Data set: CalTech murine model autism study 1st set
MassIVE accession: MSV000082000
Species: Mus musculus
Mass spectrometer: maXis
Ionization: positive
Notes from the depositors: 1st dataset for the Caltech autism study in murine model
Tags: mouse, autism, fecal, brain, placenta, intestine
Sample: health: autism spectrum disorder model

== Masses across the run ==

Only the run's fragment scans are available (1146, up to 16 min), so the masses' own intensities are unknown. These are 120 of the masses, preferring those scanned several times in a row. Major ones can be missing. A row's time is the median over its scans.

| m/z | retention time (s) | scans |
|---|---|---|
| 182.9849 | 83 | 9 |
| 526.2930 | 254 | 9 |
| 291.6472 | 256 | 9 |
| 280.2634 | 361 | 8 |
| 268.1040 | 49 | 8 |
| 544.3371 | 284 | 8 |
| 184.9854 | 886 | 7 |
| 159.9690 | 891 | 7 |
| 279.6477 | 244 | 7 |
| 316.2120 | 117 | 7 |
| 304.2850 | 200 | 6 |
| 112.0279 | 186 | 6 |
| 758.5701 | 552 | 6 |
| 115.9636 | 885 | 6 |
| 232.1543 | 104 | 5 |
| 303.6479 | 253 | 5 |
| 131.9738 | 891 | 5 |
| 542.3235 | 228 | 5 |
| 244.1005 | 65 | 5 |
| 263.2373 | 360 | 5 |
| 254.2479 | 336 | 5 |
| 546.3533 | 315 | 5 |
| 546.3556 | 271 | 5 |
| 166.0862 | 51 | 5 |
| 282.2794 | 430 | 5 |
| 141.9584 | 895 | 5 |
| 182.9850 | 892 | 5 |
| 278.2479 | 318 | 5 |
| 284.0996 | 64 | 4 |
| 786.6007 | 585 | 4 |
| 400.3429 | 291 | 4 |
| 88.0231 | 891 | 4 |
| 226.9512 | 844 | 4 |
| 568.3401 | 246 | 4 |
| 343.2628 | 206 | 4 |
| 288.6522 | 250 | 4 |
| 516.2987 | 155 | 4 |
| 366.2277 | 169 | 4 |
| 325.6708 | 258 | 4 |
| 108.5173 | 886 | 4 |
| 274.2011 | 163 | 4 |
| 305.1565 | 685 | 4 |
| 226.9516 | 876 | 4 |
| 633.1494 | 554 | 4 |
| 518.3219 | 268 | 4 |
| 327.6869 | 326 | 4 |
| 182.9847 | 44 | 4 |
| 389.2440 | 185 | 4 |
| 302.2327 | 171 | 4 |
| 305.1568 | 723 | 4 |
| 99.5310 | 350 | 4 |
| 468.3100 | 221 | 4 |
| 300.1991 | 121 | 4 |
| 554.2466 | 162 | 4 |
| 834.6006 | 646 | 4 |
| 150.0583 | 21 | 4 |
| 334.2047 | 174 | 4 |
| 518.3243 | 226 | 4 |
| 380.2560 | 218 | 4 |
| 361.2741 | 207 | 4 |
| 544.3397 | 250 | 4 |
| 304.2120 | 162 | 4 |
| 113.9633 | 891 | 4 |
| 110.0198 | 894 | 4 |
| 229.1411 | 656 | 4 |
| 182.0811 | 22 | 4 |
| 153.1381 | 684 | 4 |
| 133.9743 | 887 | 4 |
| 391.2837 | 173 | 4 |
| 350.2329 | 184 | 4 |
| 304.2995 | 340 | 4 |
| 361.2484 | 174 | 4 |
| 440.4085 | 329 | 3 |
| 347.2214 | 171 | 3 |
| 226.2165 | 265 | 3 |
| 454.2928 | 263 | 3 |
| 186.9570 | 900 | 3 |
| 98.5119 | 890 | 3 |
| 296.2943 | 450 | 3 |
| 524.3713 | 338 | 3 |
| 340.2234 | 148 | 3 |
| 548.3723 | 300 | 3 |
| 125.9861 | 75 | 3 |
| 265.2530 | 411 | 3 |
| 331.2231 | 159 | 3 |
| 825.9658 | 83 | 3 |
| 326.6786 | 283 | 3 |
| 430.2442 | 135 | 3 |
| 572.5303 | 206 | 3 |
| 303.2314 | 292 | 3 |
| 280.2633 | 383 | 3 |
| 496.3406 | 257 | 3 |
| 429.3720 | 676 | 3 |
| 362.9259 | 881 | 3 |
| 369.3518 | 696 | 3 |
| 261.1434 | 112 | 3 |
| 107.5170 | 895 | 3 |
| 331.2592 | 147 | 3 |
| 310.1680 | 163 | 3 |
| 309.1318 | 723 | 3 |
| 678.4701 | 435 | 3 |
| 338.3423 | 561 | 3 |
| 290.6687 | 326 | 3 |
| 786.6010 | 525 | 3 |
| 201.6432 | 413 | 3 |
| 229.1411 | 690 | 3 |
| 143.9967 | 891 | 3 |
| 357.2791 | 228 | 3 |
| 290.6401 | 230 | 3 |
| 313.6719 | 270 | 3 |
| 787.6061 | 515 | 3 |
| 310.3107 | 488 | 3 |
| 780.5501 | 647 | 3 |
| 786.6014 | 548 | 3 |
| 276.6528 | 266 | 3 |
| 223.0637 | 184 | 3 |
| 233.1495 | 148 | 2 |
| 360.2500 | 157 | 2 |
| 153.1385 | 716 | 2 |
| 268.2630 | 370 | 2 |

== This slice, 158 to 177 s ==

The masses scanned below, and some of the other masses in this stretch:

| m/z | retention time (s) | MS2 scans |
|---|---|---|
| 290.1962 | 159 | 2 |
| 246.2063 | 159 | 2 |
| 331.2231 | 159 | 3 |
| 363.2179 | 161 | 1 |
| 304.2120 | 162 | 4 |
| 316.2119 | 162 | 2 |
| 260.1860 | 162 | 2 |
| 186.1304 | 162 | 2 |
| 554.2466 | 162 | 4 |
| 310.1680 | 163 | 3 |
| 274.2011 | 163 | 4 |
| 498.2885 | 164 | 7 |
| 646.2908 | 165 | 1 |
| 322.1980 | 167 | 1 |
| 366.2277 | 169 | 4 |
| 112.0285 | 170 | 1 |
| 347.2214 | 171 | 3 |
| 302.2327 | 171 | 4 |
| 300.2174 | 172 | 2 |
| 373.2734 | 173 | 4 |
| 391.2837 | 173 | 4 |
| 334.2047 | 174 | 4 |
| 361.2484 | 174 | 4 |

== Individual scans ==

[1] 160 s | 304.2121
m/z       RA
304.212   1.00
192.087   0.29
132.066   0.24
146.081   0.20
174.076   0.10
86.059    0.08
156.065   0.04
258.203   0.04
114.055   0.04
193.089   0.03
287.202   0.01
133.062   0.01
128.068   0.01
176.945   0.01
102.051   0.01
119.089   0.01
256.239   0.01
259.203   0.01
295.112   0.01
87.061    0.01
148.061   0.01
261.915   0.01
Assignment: Likely formula C15H29NO5 ([M+H]+, ion C15H30NO5+). Class: Carboxylic acids and derivatives.
Assigned peaks: 86.059: C4H8NO+ | 114.055: C5H8NO2+ loss of C10H22O3 | 132.066: C5H10NO3+ loss of C10H20O2 | 146.081: C6H12NO3+ loss of C9H18O2 | 156.065: C7H10NO3+ | 174.076: C7H12NO4+ loss of C8H18O | 192.087: C7H14NO5+ loss of C8H16 | 304.212: C15H30NO5+ (precursor)

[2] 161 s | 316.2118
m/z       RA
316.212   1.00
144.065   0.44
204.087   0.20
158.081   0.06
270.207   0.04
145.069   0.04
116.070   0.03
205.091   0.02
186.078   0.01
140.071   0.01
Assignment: Likely formula C16H29NO5 ([M+H]+, ion C16H30NO5+).
Assigned peaks: 116.070: C5H10NO2+ | 144.065: C6H10NO3+ loss of C10H20O2 | 158.081: C7H12NO3+ loss of C9H18O2 | 204.087: C8H14NO5+ loss of C8H16 | 270.207: C15H28NO3+ loss of CH2O2 | 316.212: C16H30NO5+ (precursor)

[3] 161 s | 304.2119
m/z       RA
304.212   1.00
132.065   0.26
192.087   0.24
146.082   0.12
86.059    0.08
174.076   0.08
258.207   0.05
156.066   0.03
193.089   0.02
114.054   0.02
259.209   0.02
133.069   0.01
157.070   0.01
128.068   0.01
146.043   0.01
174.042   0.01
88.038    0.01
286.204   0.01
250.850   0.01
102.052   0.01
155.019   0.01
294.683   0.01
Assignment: Likely formula C15H29NO5 ([M+H]+, ion C15H30NO5+).
Assigned peaks: 86.059: C4H8NO+ | 114.054: C5H8NO2+ loss of C10H22O3 | 132.065: C5H10NO3+ loss of C10H20O2 | 146.082: C6H12NO3+ loss of C9H18O2 | 156.066: C7H10NO3+ | 174.076: C7H12NO4+ loss of C8H18O | 192.087: C7H14NO5+ loss of C8H16 | 258.207: C14H28NO3+ loss of CH2O2 | 304.212: C15H30NO5+ (precursor)

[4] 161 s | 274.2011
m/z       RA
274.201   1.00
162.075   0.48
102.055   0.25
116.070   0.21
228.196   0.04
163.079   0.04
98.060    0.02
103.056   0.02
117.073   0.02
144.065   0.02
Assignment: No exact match. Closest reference: aminoadipic-acid-C10:0, CCCCCCCCCC(=O)NC(CCCC(=O)O)C(=O)O ([M+H]+ 316.2118), shifted by -42.0106 (-C2H2O). (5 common, 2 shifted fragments) Formula C14H27NO4, [M+H]+. Treat the relationship as a lead only.
Assigned peaks: 98.060: C5H8NO+ loss of C9H20O3 | 102.055: C4H8NO2+ loss of C10H20O2 | 116.070: C5H10NO2+ loss of C9H18O2 | 144.065: C6H10NO3+ loss of C8H18O | 162.075: C6H12NO4+ loss of C8H16 | 228.196: C13H26NO2+ loss of CH2O2 | 274.201: C14H28NO4+ (precursor)

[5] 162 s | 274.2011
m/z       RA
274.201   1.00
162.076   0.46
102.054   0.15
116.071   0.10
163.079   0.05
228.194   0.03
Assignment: Likely formula C14H27NO4 ([M+H]+, ion C14H28NO4+). Class: Carboxylic acids and derivatives.
Assigned peaks: 102.054: C4H8NO2+ loss of C10H20O2 | 116.071: C5H10NO2+ loss of C9H18O2 | 162.076: C6H12NO4+ loss of C8H16 | 228.194: C13H26NO2+ loss of CH2O2 | 274.201: C14H28NO4+ (precursor)

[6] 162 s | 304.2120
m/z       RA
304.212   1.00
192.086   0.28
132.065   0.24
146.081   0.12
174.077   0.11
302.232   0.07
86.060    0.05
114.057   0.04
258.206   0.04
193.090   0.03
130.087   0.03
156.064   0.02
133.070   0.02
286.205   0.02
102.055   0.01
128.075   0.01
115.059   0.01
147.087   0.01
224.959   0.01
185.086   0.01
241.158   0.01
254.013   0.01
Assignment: Likely formula C15H29NO5 ([M+H]+, ion C15H30NO5+).
Assigned peaks: 86.060: C4H8NO+ | 102.055: C4H8NO2+ | 130.087: C6H12NO2+ loss of C9H18O3 | 132.065: C5H10NO3+ loss of C10H20O2 | 146.081: C6H12NO3+ loss of C9H18O2 | 174.077: C7H12NO4+ loss of C8H18O | 192.086: C7H14NO5+ loss of C8H16 | 258.206: C14H28NO3+ loss of CH2O2 | 304.212: C15H30NO5+ (precursor)

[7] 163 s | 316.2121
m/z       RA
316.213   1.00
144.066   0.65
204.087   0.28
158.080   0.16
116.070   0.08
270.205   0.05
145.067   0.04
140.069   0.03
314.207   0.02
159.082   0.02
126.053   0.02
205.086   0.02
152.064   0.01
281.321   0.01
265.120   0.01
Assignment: Likely formula C16H29NO5 ([M+H]+, ion C16H30NO5+).
Assigned peaks: 116.070: C5H10NO2+ | 144.066: C6H10NO3+ loss of C10H20O2 | 158.080: C7H12NO3+ loss of C9H18O2 | 204.087: C8H14NO5+ loss of C8H16 | 270.205: C15H28NO3+ loss of CH2O2 | 316.213: C16H30NO5+ (precursor)

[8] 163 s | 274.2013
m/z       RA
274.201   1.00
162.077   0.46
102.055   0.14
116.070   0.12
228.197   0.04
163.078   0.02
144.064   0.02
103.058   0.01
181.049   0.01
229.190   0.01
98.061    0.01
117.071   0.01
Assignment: Likely formula C14H27NO4 ([M+H]+, ion C14H28NO4+).
Assigned peaks: 102.055: C4H8NO2+ loss of C10H20O2 | 116.070: C5H10NO2+ loss of C9H18O2 | 162.077: C6H12NO4+ loss of C8H16 | 228.197: C13H26NO2+ loss of CH2O2 | 274.201: C14H28NO4+ (precursor)

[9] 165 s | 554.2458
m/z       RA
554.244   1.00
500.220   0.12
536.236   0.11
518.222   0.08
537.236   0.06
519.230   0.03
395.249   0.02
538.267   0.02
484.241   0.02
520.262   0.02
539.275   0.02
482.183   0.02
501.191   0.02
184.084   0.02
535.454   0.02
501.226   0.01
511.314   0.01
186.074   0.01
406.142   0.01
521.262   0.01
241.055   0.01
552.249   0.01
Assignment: The ion is best explained as C27H34FN7O3P+.

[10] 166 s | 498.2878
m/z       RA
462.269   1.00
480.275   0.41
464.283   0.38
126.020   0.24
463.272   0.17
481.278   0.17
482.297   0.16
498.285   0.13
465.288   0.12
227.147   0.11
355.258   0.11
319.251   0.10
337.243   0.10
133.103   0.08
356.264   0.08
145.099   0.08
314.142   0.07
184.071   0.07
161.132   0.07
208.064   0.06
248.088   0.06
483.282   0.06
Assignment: Composition C26H44NO6S+; not identified further. Class: Steroids and steroid derivatives.
Assigned peaks: 161.132: C12H17+ | 208.064: C7H14NO4S+ | 227.147: C13H23OS+ | 314.142: C15H24NO4S+ loss of C11H20O2 | 319.251: C20H33NO2+• | 356.264: C20H38NO2S+ loss of C6H6O4 | 462.269: C26H40NO4S+ loss of 2 H2O | 480.275: C26H42NO5S+ loss of H2O | 498.285: C26H44NO6S+ (precursor)

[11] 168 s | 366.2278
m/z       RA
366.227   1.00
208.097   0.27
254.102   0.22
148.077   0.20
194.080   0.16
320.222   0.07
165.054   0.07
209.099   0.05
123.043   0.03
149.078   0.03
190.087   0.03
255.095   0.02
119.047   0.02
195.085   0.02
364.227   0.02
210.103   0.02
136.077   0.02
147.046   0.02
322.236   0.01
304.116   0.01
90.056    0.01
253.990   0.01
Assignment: Likely formula C20H31NO5 ([M+H]+, ion C20H32NO5+).
Assigned peaks: 90.056: C3H8NO2+ | 123.043: C7H7O2+ | 165.054: C9H9O3+ | 190.087: C11H12NO2+ loss of C9H20O3 | 194.080: C10H12NO3+ loss of C10H20O2 | 208.097: C11H14NO3+ loss of C9H18O2 | 254.102: C12H16NO5+ loss of C8H16 | 320.222: C19H30NO3+ loss of CH2O2 | 322.236: C19H32NO3+ loss of CO2 | 366.227: C20H32NO5+ (precursor)

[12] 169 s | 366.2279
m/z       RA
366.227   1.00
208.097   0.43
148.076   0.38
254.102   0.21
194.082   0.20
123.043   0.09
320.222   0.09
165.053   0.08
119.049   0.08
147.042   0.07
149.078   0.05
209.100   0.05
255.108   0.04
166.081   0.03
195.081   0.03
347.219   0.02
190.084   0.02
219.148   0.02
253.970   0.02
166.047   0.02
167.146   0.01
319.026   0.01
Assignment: Likely formula C20H31NO5 ([M+H]+, ion C20H32NO5+).
Assigned peaks: 119.049: C8H7O+ | 123.043: C7H7O2+ | 148.076: C9H10NO+ | 194.082: C10H12NO3+ loss of C10H20O2 | 195.081: C14H11O+ | 208.097: C11H14NO3+ loss of C9H18O2 | 254.102: C12H16NO5+ loss of C8H16 | 255.108: C12H17NO5+• | 320.222: C19H30NO3+ loss of CH2O2 | 366.227: C20H32NO5+ (precursor)

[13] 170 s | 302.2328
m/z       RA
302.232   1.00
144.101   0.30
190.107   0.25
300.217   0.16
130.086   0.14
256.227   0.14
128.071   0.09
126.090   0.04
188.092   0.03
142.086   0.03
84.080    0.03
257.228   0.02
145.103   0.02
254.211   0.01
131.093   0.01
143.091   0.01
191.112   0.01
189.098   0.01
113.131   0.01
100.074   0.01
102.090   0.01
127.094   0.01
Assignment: Composition C16H32NO4+; not identified further.
Assigned peaks: 84.080: C5H10N+ | 126.090: C7H12NO+ loss of C9H20O3 | 128.071: C6H10NO2+ loss of C10H22O2 | 130.086: C6H12NO2+ loss of C10H20O2 | 142.086: C7H12NO2+ loss of C9H20O2 | 144.101: C7H14NO2+ loss of C9H18O2 | 188.092: C8H14NO4+ loss of C8H18 | 190.107: C8H16NO4+ loss of C8H16 | 254.211: C15H28NO2+ loss of CH4O2 | 256.227: C15H30NO2+ loss of CH2O2 | 302.232: C16H32NO4+ (precursor)

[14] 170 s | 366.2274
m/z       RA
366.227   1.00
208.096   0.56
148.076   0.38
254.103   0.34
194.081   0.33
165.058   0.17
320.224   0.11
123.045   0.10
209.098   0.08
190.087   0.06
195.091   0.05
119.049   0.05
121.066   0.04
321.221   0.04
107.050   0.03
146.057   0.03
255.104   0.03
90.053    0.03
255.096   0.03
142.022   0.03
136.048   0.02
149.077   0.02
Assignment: Likely formula C20H31NO5 ([M+H]+, ion C20H32NO5+).
Assigned peaks: 107.050: C7H7O+ | 119.049: C8H7O+ | 121.066: C8H9O+ | 123.045: C7H7O2+ | 148.076: C9H10NO+ | 165.058: C12H7N+• | 190.087: C11H12NO2+ loss of C9H20O3 | 194.081: C10H12NO3+ loss of C10H20O2 | 208.096: C11H14NO3+ loss of C9H18O2 | 254.103: C12H16NO5+ loss of C8H16 | 366.227: C20H32NO5+ (precursor)

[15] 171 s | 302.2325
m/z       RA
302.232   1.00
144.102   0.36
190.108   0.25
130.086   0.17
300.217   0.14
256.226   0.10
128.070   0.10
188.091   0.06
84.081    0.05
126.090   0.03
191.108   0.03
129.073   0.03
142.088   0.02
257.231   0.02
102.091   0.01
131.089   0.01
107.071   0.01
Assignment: Composition C16H32NO4+; not identified further.
Assigned peaks: 84.081: C5H10N+ | 126.090: C7H12NO+ loss of C9H20O3 | 128.070: C6H10NO2+ loss of C10H22O2 | 130.086: C6H12NO2+ loss of C10H20O2 | 144.102: C7H14NO2+ loss of C9H18O2 | 188.091: C8H14NO4+ loss of C8H18 | 190.108: C8H16NO4+ loss of C8H16 | 256.226: C15H30NO2+ loss of CH2O2 | 302.232: C16H32NO4+ (precursor)

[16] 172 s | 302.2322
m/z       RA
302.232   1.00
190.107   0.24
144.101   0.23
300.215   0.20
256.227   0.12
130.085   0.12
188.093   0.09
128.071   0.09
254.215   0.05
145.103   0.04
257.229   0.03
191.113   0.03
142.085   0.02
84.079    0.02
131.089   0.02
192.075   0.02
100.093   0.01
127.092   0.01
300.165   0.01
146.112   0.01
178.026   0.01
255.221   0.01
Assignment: Composition C16H32NO4+; not identified further.
Assigned peaks: 128.071: C6H10NO2+ loss of C10H22O2 | 130.085: C6H12NO2+ loss of C10H20O2 | 142.085: C7H12NO2+ loss of C9H20O2 | 144.101: C7H14NO2+ loss of C9H18O2 | 188.093: C8H14NO4+ loss of C8H18 | 190.107: C8H16NO4+ loss of C8H16 | 256.227: C15H30NO2+ loss of CH2O2 | 302.232: C16H32NO4+ (precursor)

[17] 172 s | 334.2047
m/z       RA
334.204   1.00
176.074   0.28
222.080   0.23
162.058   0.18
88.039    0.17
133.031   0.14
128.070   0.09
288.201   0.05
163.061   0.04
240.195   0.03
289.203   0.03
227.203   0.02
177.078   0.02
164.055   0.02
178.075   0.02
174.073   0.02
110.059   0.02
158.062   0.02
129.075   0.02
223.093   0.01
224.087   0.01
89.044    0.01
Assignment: Likely formula C16H31NO4S ([M+H]+, ion C16H32NO4S+).
Assigned peaks: 88.039: C3H6NO2+ | 110.059: C6H8NO+ | 128.070: C6H10NO2+ | 133.031: C5H9O2S+ | 158.062: C7H12NOS+ loss of C9H20O3 | 162.058: C6H12NO2S+ loss of C10H20O2 | 176.074: C7H14NO2S+ loss of C9H18O2 | 222.080: C8H16NO4S+ loss of C8H16 | 240.195: C14H26NO2+ loss of C2H6O2S | 334.204: C16H32NO4S+ (precursor)

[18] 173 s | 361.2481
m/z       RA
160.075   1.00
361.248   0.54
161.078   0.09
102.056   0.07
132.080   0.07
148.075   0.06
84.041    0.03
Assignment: Likely formula C21H32N2O3 ([M+H]+, ion C21H33N2O3+).
Assigned peaks: 102.056: C4H8NO2+ | 132.080: C9H10N+ | 148.075: C9H10NO+ | 160.075: C10H10NO+ | 361.248: C21H33N2O3+ (precursor)
Possible structures for C21H32N2O3 [M+H]+ (probability): CCCCCCCCOC(=O)CCNCCc1c[nH]c2ccc(O)cc12 (in silico) (0.09) | CCCCC(CC)COC(=O)CCNCCc1c[nH]c2ccc(O)cc12 (in silico) (0.08) | not listed (0.83)

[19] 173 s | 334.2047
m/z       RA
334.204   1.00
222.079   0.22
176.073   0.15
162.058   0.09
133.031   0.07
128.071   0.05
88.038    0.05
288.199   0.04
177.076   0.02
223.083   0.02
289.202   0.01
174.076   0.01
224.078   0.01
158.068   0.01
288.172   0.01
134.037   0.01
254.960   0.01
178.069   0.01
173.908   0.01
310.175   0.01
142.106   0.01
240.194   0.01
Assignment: Likely formula C16H31NO4S ([M+H]+, ion C16H32NO4S+).
Assigned peaks: 88.038: C3H6NO2+ | 128.071: C6H10NO2+ | 133.031: C5H9O2S+ | 162.058: C6H12NO2S+ loss of C10H20O2 | 174.076: C7H12NO4+ loss of C9H20S | 176.073: C7H14NO2S+ loss of C9H18O2 | 222.079: C8H16NO4S+ loss of C8H16 | 288.199: C15H30NO2S+ loss of CH2O2 | 334.204: C16H32NO4S+ (precursor)

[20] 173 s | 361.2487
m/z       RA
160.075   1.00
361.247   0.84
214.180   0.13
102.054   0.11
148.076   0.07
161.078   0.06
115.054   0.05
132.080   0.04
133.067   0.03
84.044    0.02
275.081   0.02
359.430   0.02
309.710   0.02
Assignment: Likely formula C21H32N2O3 ([M+H]+, ion C21H33N2O3+). Class: Indoles and derivatives.
Assigned peaks: 102.054: C4H8NO2+ | 115.054: C9H7+ | 148.076: C9H10NO+ | 160.075: C10H10NO+ | 214.180: C12H24NO2+ loss of C9H9NO | 361.247: C21H33N2O3+ (precursor)
Possible structures for C21H32N2O3 [M+H]+ (probability): CCCCCCCCOC(=O)CCNCCc1c[nH]c2ccc(O)cc12 (in silico) (0.09) | CCCCC(CC)COC(=O)CCNCCc1c[nH]c2ccc(O)cc12 (in silico) (0.08) | not listed (0.83)

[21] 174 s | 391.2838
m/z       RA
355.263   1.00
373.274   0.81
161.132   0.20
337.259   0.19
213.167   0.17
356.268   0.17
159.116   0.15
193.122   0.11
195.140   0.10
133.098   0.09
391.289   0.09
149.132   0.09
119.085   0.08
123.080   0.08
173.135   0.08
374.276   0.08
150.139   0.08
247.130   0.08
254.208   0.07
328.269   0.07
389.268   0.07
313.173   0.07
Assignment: Composition C24H39O4+; not identified further.
Assigned peaks: 119.085: C9H11+ | 123.080: C8H11O+ | 149.132: C11H17+ | 159.116: C12H15+ | 161.132: C12H17+ | 193.122: C12H17O2+ loss of C12H22O2 | 355.263: C24H35O2+ loss of 2 H2O | 373.274: C24H37O3+ loss of H2O

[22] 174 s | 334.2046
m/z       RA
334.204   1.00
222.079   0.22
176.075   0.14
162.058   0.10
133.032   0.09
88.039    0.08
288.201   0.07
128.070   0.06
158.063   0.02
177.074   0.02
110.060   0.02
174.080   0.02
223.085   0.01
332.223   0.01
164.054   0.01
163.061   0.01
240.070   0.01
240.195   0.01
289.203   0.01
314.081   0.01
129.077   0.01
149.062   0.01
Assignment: Likely formula C16H31NO4S ([M+H]+, ion C16H32NO4S+). Class: Carboxylic acids and derivatives.
Assigned peaks: 88.039: C3H6NO2+ | 110.060: C6H8NO+ | 128.070: C6H10NO2+ | 133.032: C5H9O2S+ | 158.063: C7H12NOS+ loss of C9H20O3 | 162.058: C6H12NO2S+ loss of C10H20O2 | 176.075: C7H14NO2S+ loss of C9H18O2 | 177.074: C11H13S+ | 222.079: C8H16NO4S+ loss of C8H16 | 334.204: C16H32NO4S+ (precursor)

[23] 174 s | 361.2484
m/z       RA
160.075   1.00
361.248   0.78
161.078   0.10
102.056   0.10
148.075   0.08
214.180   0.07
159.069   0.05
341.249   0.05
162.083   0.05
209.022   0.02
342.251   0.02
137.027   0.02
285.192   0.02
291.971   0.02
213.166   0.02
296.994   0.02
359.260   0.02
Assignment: Likely formula C21H32N2O3 ([M+H]+, ion C21H33N2O3+).
Assigned peaks: 102.056: C4H8NO2+ | 148.075: C9H10NO+ | 160.075: C10H10NO+ | 214.180: C12H24NO2+ loss of C9H9NO | 361.248: C21H33N2O3+ (precursor)
Possible structures for C21H32N2O3 [M+H]+ (probability): CCCCCCCCOC(=O)CCNCCc1c[nH]c2ccc(O)cc12 (in silico) (0.09) | CCCCC(CC)COC(=O)CCNCCc1c[nH]c2ccc(O)cc12 (in silico) (0.08) | not listed (0.83)

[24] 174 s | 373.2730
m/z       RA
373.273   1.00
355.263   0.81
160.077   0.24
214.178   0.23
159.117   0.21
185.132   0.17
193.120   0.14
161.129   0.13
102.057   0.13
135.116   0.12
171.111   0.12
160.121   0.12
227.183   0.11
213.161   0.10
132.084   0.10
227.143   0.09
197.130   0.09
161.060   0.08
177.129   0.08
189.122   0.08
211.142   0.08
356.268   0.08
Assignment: Composition C24H37O3+; not identified further.
Assigned peaks: 135.116: C10H15+ | 159.117: C12H15+ | 161.060: C10H9O2+ | 185.132: C14H17+ loss of C10H20O3 | 193.120: C12H17O2+ loss of C12H20O | 227.143: C16H19O+ loss of C8H18O2 | 355.263: C24H35O2+ loss of H2O | 373.273: C24H37O3+ (precursor)

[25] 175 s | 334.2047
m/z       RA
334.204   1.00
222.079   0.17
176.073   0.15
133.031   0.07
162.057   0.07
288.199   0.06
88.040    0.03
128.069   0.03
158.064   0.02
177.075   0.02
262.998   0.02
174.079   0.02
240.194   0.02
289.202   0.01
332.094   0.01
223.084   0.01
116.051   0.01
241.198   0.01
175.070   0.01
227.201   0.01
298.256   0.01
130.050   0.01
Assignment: Likely formula C16H31NO4S ([M+H]+, ion C16H32NO4S+).
Assigned peaks: 88.040: C3H6NO2+ | 128.069: C6H10NO2+ | 130.050: C5H8NO3+ | 133.031: C5H9O2S+ | 158.064: C7H12NOS+ loss of C9H20O3 | 176.073: C7H14NO2S+ loss of C9H18O2 | 222.079: C8H16NO4S+ loss of C8H16 | 227.201: C14H27O2+ loss of C2H5NO2S | 240.194: C14H26NO2+ loss of C2H6O2S | 241.198: C15H29S+ loss of CH3NO4 | 288.199: C15H30NO2S+ loss of CH2O2 | 334.204: C16H32NO4S+ (precursor)

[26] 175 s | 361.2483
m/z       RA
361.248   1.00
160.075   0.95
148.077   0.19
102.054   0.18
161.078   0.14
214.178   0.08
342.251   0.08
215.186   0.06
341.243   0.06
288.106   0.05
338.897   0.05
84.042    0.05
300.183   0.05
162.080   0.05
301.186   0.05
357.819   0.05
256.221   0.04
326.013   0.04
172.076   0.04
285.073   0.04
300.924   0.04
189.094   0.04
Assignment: Likely formula C21H32N2O3 ([M+H]+, ion C21H33N2O3+). Class: Indoles and derivatives.
Assigned peaks: 102.054: C4H8NO2+ | 160.075: C10H10NO+ | 172.076: C11H10NO+ loss of C10H23NO2 | 214.178: C12H24NO2+ loss of C9H9NO | 361.248: C21H33N2O3+ (precursor)

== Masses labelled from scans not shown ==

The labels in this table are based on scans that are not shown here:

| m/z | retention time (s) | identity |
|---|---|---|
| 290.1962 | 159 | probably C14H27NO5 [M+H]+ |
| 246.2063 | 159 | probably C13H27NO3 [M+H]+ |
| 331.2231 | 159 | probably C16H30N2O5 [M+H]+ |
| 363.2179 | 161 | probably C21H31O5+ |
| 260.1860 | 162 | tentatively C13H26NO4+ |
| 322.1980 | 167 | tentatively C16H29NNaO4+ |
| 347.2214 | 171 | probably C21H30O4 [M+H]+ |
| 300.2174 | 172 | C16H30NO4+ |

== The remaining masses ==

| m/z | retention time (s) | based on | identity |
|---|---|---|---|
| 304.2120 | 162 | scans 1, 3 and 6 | probably C15H29NO5 [M+H]+ |
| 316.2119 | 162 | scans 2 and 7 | probably C16H29NO5 [M+H]+ |
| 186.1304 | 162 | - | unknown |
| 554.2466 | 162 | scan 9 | C27H34FN7O3P+ |
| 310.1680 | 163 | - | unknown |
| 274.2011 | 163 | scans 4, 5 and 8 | probably C14H27NO4 [M+H]+ |
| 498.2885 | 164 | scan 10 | C26H44NO6S+ |
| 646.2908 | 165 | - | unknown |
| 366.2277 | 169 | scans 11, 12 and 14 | probably C20H31NO5 [M+H]+ |
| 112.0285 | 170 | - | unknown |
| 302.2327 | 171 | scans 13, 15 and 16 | C16H32NO4+ |
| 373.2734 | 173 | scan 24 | C24H37O3+ |
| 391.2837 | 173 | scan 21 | C24H39O4+ |
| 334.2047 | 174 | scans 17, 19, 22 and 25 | probably C16H31NO4S [M+H]+ |
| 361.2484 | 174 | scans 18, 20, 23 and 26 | probably C21H32N2O3 [M+H]+ |